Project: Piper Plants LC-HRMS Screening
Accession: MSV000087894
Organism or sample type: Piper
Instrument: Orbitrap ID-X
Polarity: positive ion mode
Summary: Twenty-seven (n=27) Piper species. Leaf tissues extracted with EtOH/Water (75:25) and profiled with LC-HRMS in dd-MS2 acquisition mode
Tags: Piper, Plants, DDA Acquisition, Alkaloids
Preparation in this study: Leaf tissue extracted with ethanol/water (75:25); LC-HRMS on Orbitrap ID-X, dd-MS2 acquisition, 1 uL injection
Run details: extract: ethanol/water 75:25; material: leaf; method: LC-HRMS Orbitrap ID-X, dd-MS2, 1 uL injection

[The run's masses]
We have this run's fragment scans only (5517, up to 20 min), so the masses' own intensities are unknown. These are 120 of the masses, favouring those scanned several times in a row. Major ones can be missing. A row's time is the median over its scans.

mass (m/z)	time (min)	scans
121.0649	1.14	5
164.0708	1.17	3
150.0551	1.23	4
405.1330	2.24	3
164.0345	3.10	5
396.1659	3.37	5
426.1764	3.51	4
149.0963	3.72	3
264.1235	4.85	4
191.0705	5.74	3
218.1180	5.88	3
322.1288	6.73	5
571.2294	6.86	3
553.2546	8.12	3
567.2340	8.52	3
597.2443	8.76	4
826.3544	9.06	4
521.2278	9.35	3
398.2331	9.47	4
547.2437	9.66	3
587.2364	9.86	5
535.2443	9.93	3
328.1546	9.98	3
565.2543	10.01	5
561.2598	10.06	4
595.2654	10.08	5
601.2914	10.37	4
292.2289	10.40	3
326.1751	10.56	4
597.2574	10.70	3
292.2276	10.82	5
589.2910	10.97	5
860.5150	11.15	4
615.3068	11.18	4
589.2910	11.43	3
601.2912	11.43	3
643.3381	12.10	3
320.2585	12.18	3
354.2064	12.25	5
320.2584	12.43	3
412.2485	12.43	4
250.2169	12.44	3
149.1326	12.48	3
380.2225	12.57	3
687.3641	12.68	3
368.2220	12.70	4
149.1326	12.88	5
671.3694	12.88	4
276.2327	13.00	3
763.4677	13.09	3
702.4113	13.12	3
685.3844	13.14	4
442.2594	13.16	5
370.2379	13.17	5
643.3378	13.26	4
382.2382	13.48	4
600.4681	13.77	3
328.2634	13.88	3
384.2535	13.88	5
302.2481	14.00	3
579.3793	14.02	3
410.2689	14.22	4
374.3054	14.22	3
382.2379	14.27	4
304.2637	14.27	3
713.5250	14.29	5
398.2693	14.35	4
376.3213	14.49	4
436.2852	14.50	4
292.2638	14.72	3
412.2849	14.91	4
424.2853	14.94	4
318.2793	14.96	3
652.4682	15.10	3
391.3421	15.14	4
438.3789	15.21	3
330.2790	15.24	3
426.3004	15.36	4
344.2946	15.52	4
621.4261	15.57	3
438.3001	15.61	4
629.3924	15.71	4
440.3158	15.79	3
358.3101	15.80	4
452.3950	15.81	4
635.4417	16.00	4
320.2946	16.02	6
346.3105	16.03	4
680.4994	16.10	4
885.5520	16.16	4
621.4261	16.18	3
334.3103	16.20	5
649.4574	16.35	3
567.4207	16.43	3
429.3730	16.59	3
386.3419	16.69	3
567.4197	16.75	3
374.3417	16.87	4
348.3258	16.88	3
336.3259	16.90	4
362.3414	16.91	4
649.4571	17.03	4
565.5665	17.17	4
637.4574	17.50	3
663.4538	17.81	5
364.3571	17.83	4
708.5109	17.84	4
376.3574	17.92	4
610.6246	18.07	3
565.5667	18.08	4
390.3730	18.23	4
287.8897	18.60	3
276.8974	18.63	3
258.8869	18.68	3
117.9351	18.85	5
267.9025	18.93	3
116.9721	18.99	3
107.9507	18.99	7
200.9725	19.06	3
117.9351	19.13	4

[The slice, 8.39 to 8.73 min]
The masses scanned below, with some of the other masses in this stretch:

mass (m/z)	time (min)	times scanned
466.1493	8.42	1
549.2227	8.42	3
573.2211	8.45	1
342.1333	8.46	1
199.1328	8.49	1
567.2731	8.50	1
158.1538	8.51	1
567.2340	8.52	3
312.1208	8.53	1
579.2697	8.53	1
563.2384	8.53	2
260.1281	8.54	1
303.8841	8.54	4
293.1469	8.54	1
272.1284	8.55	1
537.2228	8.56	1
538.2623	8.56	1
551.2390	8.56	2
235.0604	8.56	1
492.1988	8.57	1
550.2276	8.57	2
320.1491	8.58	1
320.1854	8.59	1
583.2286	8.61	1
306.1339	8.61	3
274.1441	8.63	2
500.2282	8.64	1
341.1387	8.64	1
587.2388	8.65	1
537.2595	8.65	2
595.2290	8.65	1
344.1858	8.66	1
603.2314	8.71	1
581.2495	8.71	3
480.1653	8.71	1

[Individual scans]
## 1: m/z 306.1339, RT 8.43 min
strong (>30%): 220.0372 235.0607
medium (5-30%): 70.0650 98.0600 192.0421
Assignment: Tentatively COc1c(C=CC(=O)N2CCCC2)cc2c(c1OC)OCO2 or a related isomer (C16H19NO5, [M+H]+). Confidence 0.51.
Assigned peaks: m/z 235.0607 C12H11O5+ (C4H9N lost) | m/z 220.0372 C11H8O5+• | m/z 192.0421 C10H8O4+• | m/z 98.0600 C5H8NO+ | m/z 70.0650 C4H8N+
Candidates for C16H19NO5 [M+H]+, with the chance of each: COc1c(C=CC(=O)N2CCCC2)cc2c(c1OC)OCO2: 0.29 | COc1cc(C=CC(=O)N2CCCC2)c(OC)c2c1OCO2: 0.29 | not listed: 0.42

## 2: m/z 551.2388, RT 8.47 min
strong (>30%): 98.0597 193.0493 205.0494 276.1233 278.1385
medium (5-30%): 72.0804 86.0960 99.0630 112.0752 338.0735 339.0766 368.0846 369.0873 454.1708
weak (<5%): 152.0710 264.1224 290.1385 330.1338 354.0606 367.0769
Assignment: Ion formula probably C30H35N2O8+. Confidence 0.57.
Assigned peaks: m/z 354.0606 C18H12NO7+ (C12H23NO lost) | m/z 330.1338 C18H20NO5+ | m/z 290.1385 C16H20NO4+ | m/z 278.1385 C15H20NO4+ | m/z 276.1233 C15H18NO4+ | m/z 264.1224 C14H18NO4+ | m/z 205.0494 C11H9O4+ | m/z 193.0493 C10H9O4+ | m/z 152.0710 C8H10NO2+ | m/z 112.0752 C6H10NO+ | m/z 98.0597 C5H8NO+ | m/z 86.0960 C5H12N+ | m/z 72.0804 C4H10N+

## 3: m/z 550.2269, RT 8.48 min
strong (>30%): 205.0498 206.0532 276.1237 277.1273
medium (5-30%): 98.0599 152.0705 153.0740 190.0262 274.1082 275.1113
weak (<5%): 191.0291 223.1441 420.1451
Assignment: Fragments with one fitting formula: 152.0705 C8H10NO2+, 98.0599 C5H8NO+.

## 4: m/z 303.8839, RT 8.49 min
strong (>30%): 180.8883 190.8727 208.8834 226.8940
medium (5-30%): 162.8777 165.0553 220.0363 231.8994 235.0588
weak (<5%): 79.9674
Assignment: Likely inorganic or metal-containing ion. Confidence 0.80.

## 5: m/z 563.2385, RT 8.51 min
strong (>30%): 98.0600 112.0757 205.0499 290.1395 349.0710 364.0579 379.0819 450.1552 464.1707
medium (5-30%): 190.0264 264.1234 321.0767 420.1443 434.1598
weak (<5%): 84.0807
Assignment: Ion formula probably C31H35N2O8+. Confidence 0.81.
Assigned peaks: m/z 464.1707 C26H26NO7+ (C5H9NO lost) | m/z 450.1552 C25H24NO7+ (C6H11NO lost) | m/z 434.1598 C25H24NO6+ (C6H11NO2 lost) | m/z 420.1443 C24H22NO6+ (C7H13NO2 lost) | m/z 379.0819 C21H15O7+ (C10H20N2O lost) | m/z 364.0579 C20H12O7+• | m/z 349.0710 C20H13O6+ | m/z 321.0767 C19H13O5+ | m/z 290.1395 C16H20NO4+ | m/z 264.1234 C14H18NO4+ | m/z 205.0499 C11H9O4+ | m/z 190.0264 C10H6O4+• | m/z 112.0757 C6H10NO+ | m/z 98.0600 C5H8NO+ | m/z 84.0807 C5H10N+

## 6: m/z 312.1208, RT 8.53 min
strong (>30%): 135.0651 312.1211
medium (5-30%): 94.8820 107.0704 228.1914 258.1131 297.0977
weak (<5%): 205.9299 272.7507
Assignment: Ion formula probably C16H19NNaO4+. Confidence 0.85.
Assigned peaks: m/z 312.1211 C16H19NNaO4+ (precursor) | m/z 297.0977 C15H16NNaO4+• | m/z 258.1131 C15H16NO3+ (CH3NaO lost) | m/z 135.0651 C5H11O4+ (C11H8NNa lost) | m/z 107.0704 C4H11O3+

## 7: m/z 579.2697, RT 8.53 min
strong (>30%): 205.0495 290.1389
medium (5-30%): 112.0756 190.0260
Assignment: The ion is C32H39N2O8+. Confidence 0.99.
Assigned peaks: m/z 290.1389 C16H20NO4+ | m/z 205.0495 C11H9O4+ | m/z 190.0260 C10H6O4+• | m/z 112.0756 C6H10NO+

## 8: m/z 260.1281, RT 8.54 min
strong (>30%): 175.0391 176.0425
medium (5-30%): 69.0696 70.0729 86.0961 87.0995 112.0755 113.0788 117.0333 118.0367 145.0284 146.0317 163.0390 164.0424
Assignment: The ion is C15H18NO3+. Much of the strong signal is not assigned to this ion.

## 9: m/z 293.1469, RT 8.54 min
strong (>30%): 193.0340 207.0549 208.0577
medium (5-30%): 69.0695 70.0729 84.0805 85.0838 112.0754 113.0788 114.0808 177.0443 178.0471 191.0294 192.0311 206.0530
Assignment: Fragments with one fitting formula: 112.0754 C6H10NO+, 84.0805 C5H10N+, 69.0695 C5H9+.

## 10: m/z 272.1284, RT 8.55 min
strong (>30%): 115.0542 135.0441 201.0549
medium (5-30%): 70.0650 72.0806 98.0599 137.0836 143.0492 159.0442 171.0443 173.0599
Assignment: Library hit: Piperyline; C16H17NO3; [M+H]+; O=C(C=CC=Cc1ccc2c(c1)OCO2)N1CCCC1. A positional isomer or stereoisomer could give the same spectrum. (Benzodioxoles).
Assigned peaks: m/z 201.0549 C12H9O3+ from *C(=O)C=CC=Cc1ccc2c(c1)OCO2 | m/z 173.0599 C11H9O2+ from *C=CC=Cc1ccc2c(c1)OCO2 | m/z 171.0443 C11H7O2+ (C5H11NO lost) | m/z 159.0442 C10H7O2+ (C6H11NO lost) | m/z 143.0492 C10H7O+ (C6H11NO2 lost) | m/z 135.0441 C8H7O2+ (C8H11NO lost) | m/z 115.0542 C9H7+ (C7H11NO3 lost) | m/z 98.0599 C5H8NO+ from *C(=O)N1CCCC1

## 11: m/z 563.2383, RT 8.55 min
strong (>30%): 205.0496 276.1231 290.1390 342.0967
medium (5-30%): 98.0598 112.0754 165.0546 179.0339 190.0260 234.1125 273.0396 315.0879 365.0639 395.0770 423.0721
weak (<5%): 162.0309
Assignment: Fragments with one fitting formula: 112.0754 C6H10NO+, 98.0598 C5H8NO+.

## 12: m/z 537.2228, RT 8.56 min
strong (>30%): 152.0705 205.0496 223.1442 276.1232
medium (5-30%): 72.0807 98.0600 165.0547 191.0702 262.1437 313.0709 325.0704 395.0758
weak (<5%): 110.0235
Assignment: Ion C29H33N2O8+, likely [M+H]+ of C29H32N2O8; structure open. Confidence 0.86. Likely class: Benzodioxoles.
Assigned peaks: m/z 395.0758 C21H15O8+ (C8H18N2 lost) | m/z 325.0704 C18H13O6+ | m/z 313.0709 C17H13O6+ | m/z 276.1232 C15H18NO4+ | m/z 262.1437 C15H20NO3+ | m/z 223.1442 C12H19N2O2+ | m/z 205.0496 C11H9O4+ | m/z 191.0702 C11H11O3+ | m/z 165.0547 C9H9O3+ | m/z 152.0705 C8H10NO2+ | m/z 110.0235 C5H4NO2+ | m/z 98.0600 C5H8NO+ | m/z 72.0807 C4H10N+

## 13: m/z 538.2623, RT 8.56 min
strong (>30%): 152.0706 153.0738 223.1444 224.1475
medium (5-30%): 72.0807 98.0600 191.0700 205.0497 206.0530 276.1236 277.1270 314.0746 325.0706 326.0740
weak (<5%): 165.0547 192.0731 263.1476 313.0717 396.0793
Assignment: Fragments with one fitting formula: 152.0706 C8H10NO2+, 98.0600 C5H8NO+, 72.0807 C4H10N+.

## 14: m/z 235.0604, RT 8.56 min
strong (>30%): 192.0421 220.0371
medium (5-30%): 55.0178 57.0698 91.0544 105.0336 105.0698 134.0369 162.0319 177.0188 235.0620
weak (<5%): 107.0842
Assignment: The ion is C12H11O5+. Confidence 0.99.
Assigned peaks: m/z 235.0620 C12H11O5+ (precursor) | m/z 220.0371 C11H8O5+• | m/z 192.0421 C10H8O4+• | m/z 177.0188 C9H5O4+ (C3H6O lost) | m/z 105.0698 C8H9+ (C4H2O5 lost) | m/z 105.0336 C7H5O+ (C5H6O4 lost) | m/z 91.0544 C7H7+ (C5H4O5 lost) | m/z 55.0178 C3H3O+ (C9H8O4 lost)

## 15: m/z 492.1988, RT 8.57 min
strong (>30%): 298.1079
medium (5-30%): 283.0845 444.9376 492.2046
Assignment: Ion formula probably C26H31NNaO7+. Another ion of the same compound would help confirm this. Confidence 0.55.
Assigned peaks: m/z 492.2046 C26H31NNaO7+ (precursor) | m/z 298.1079 C17H16NO4+ (C9H15NaO3 lost) | m/z 283.0845 C16H13NO4+•

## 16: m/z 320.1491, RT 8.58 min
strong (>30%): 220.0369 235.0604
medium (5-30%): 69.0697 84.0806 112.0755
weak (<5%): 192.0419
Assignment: Ion C17H22NO5+, likely [M+H]+ of C17H21NO5; structure open. Confidence 0.89.
Assigned peaks: m/z 235.0604 C12H11O5+ (C5H11N lost) | m/z 220.0369 C11H8O5+• | m/z 112.0755 C6H10NO+ | m/z 84.0806 C5H10N+ | m/z 69.0697 C5H9+

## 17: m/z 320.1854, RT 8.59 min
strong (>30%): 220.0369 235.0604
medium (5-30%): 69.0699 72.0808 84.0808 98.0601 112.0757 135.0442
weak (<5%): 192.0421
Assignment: Ion formula probably C18H26NO4+. Another ion of the same compound would help confirm this. Much of the strong signal is not assigned to this ion.

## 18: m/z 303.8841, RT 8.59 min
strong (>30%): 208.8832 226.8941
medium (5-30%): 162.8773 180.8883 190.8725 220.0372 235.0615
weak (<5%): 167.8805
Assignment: Likely inorganic or metal-containing ion. Confidence 0.80.

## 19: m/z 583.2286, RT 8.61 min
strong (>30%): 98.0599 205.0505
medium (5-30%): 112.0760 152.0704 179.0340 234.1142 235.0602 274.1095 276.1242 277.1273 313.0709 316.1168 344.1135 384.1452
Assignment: Ion formula probably C30H35N2O10+. Confidence 0.60.
Assigned peaks: m/z 384.1452 C21H22NO6+ (C9H13NO4 lost) | m/z 344.1135 C18H18NO6+ | m/z 316.1168 C17H18NO5+ | m/z 313.0709 C17H13O6+ | m/z 235.0602 C12H11O5+ | m/z 179.0340 C9H7O4+ | m/z 152.0704 C8H10NO2+ | m/z 112.0760 C6H10NO+ | m/z 98.0599 C5H8NO+

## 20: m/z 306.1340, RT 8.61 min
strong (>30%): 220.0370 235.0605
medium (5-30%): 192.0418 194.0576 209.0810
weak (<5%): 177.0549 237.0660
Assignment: The ion is C16H20NO5+. May be an in-source fragment. Confidence 1.00.
Assigned peaks: m/z 235.0605 C12H11O5+ (C4H9N lost) | m/z 220.0370 C11H8O5+• | m/z 209.0810 C11H13O4+ (C5H7NO lost) | m/z 194.0576 C10H10O4+• | m/z 192.0418 C10H8O4+• | m/z 177.0549 C10H9O3+ (C6H11NO2 lost)

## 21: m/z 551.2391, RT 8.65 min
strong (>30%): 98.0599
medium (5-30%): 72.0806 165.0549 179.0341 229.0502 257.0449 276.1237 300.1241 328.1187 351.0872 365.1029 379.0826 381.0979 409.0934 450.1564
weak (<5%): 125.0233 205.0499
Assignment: Ion formula probably C30H35N2O8+. Confidence 0.70.
Assigned peaks: m/z 381.0979 C21H17O7+ (C9H18N2O lost) | m/z 365.1029 C21H17O6+ (C9H18N2O2 lost) | m/z 351.0872 C20H15O6+ | m/z 328.1187 C18H18NO5+ | m/z 276.1237 C15H18NO4+ | m/z 257.0449 C14H9O5+ | m/z 229.0502 C13H9O4+ | m/z 205.0499 C11H9O4+ | m/z 179.0341 C9H7O4+ | m/z 165.0549 C9H9O3+ | m/z 125.0233 C6H5O3+ | m/z 98.0599 C5H8NO+ | m/z 72.0806 C4H10N+
Candidates for C30H34N2O8 [M+H]+, with the chance of each: COc1cc2c(cc1C1C(C(=O)N3CCCC3)C(c3cc4c(cc3OC)OCO4)C1C(=O)N1CCCC1)OCO2: 0.31 | not listed: 0.69

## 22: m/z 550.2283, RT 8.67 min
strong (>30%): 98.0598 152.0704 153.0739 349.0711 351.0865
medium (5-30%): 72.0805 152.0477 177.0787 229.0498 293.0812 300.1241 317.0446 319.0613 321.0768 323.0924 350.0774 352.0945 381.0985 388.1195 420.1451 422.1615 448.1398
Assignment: Fragments with one fitting formula: 152.0704 C8H10NO2+, 98.0598 C5H8NO+, 72.0805 C4H10N+.

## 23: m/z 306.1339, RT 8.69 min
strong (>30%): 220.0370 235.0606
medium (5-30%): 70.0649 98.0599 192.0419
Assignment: The ion is C16H20NO5+. May be an in-source fragment. Confidence 1.00.
Assigned peaks: m/z 235.0606 C12H11O5+ (C4H9N lost) | m/z 220.0370 C11H8O5+• | m/z 192.0419 C10H8O4+• | m/z 98.0599 C5H8NO+ | m/z 70.0649 C4H8N+

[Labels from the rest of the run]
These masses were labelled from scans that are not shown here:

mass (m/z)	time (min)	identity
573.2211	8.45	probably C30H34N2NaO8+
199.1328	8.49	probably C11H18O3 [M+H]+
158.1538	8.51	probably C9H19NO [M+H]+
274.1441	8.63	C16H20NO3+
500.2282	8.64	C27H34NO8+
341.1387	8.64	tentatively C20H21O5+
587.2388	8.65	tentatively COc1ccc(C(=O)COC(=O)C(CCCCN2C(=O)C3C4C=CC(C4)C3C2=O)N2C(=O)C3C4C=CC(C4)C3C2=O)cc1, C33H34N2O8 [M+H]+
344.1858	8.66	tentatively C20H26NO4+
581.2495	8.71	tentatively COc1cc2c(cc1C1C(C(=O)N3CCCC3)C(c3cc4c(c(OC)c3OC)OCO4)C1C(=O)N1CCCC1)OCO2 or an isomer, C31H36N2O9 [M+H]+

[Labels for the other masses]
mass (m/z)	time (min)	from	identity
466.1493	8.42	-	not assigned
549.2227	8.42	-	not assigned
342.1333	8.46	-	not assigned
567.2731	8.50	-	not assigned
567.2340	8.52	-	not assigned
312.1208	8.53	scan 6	tentatively C16H19NNaO4+
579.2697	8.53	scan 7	C32H39N2O8+
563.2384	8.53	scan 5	tentatively C31H35N2O8+
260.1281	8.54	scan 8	probably C15H18NO3+ (the spectrum may be mixed)
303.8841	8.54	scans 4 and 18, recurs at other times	probably an inorganic or metal-containing ion (perhaps background, or a peak's tail)
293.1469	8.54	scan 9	not assigned
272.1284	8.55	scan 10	putatively Piperyline, C16H17NO3 [M+H]+
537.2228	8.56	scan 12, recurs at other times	probably C29H32N2O8 [M+H]+ (perhaps background, or a peak's tail)
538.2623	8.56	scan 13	not assigned
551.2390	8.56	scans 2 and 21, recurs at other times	tentatively C30H35N2O8+ (perhaps background, or a peak's tail)
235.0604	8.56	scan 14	C12H11O5+
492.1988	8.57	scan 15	tentatively C26H31NNaO7+
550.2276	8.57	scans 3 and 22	not assigned
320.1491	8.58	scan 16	probably C17H21NO5 [M+H]+
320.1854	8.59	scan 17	tentatively C18H26NO4+ (the spectrum may be mixed)
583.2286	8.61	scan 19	tentatively C30H35N2O10+
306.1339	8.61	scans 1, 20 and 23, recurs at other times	tentatively COc1c(C=CC(=O)N2CCCC2)cc2c(c1OC)OCO2 or an isomer, C16H19NO5 [M+H]+ (perhaps background, or a peak's tail)
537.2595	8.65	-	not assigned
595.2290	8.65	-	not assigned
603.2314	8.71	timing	probably [M+Na]+ of the molecule that gives 581.2495 (C31H36N2O9)
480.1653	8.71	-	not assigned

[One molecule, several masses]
- At 8.71 min, 2 masses probably come from one molecule, tentatively COc1cc2c(cc1C1C(C(=O)N3CCCC3)C(c3cc4c(c(OC)c3OC)OCO4)C1C(=O)N1CCCC1)OCO2 or an isomer (C31H36N2O9): 581.2495 [M+H]+ and 603.2314 [M+Na]+.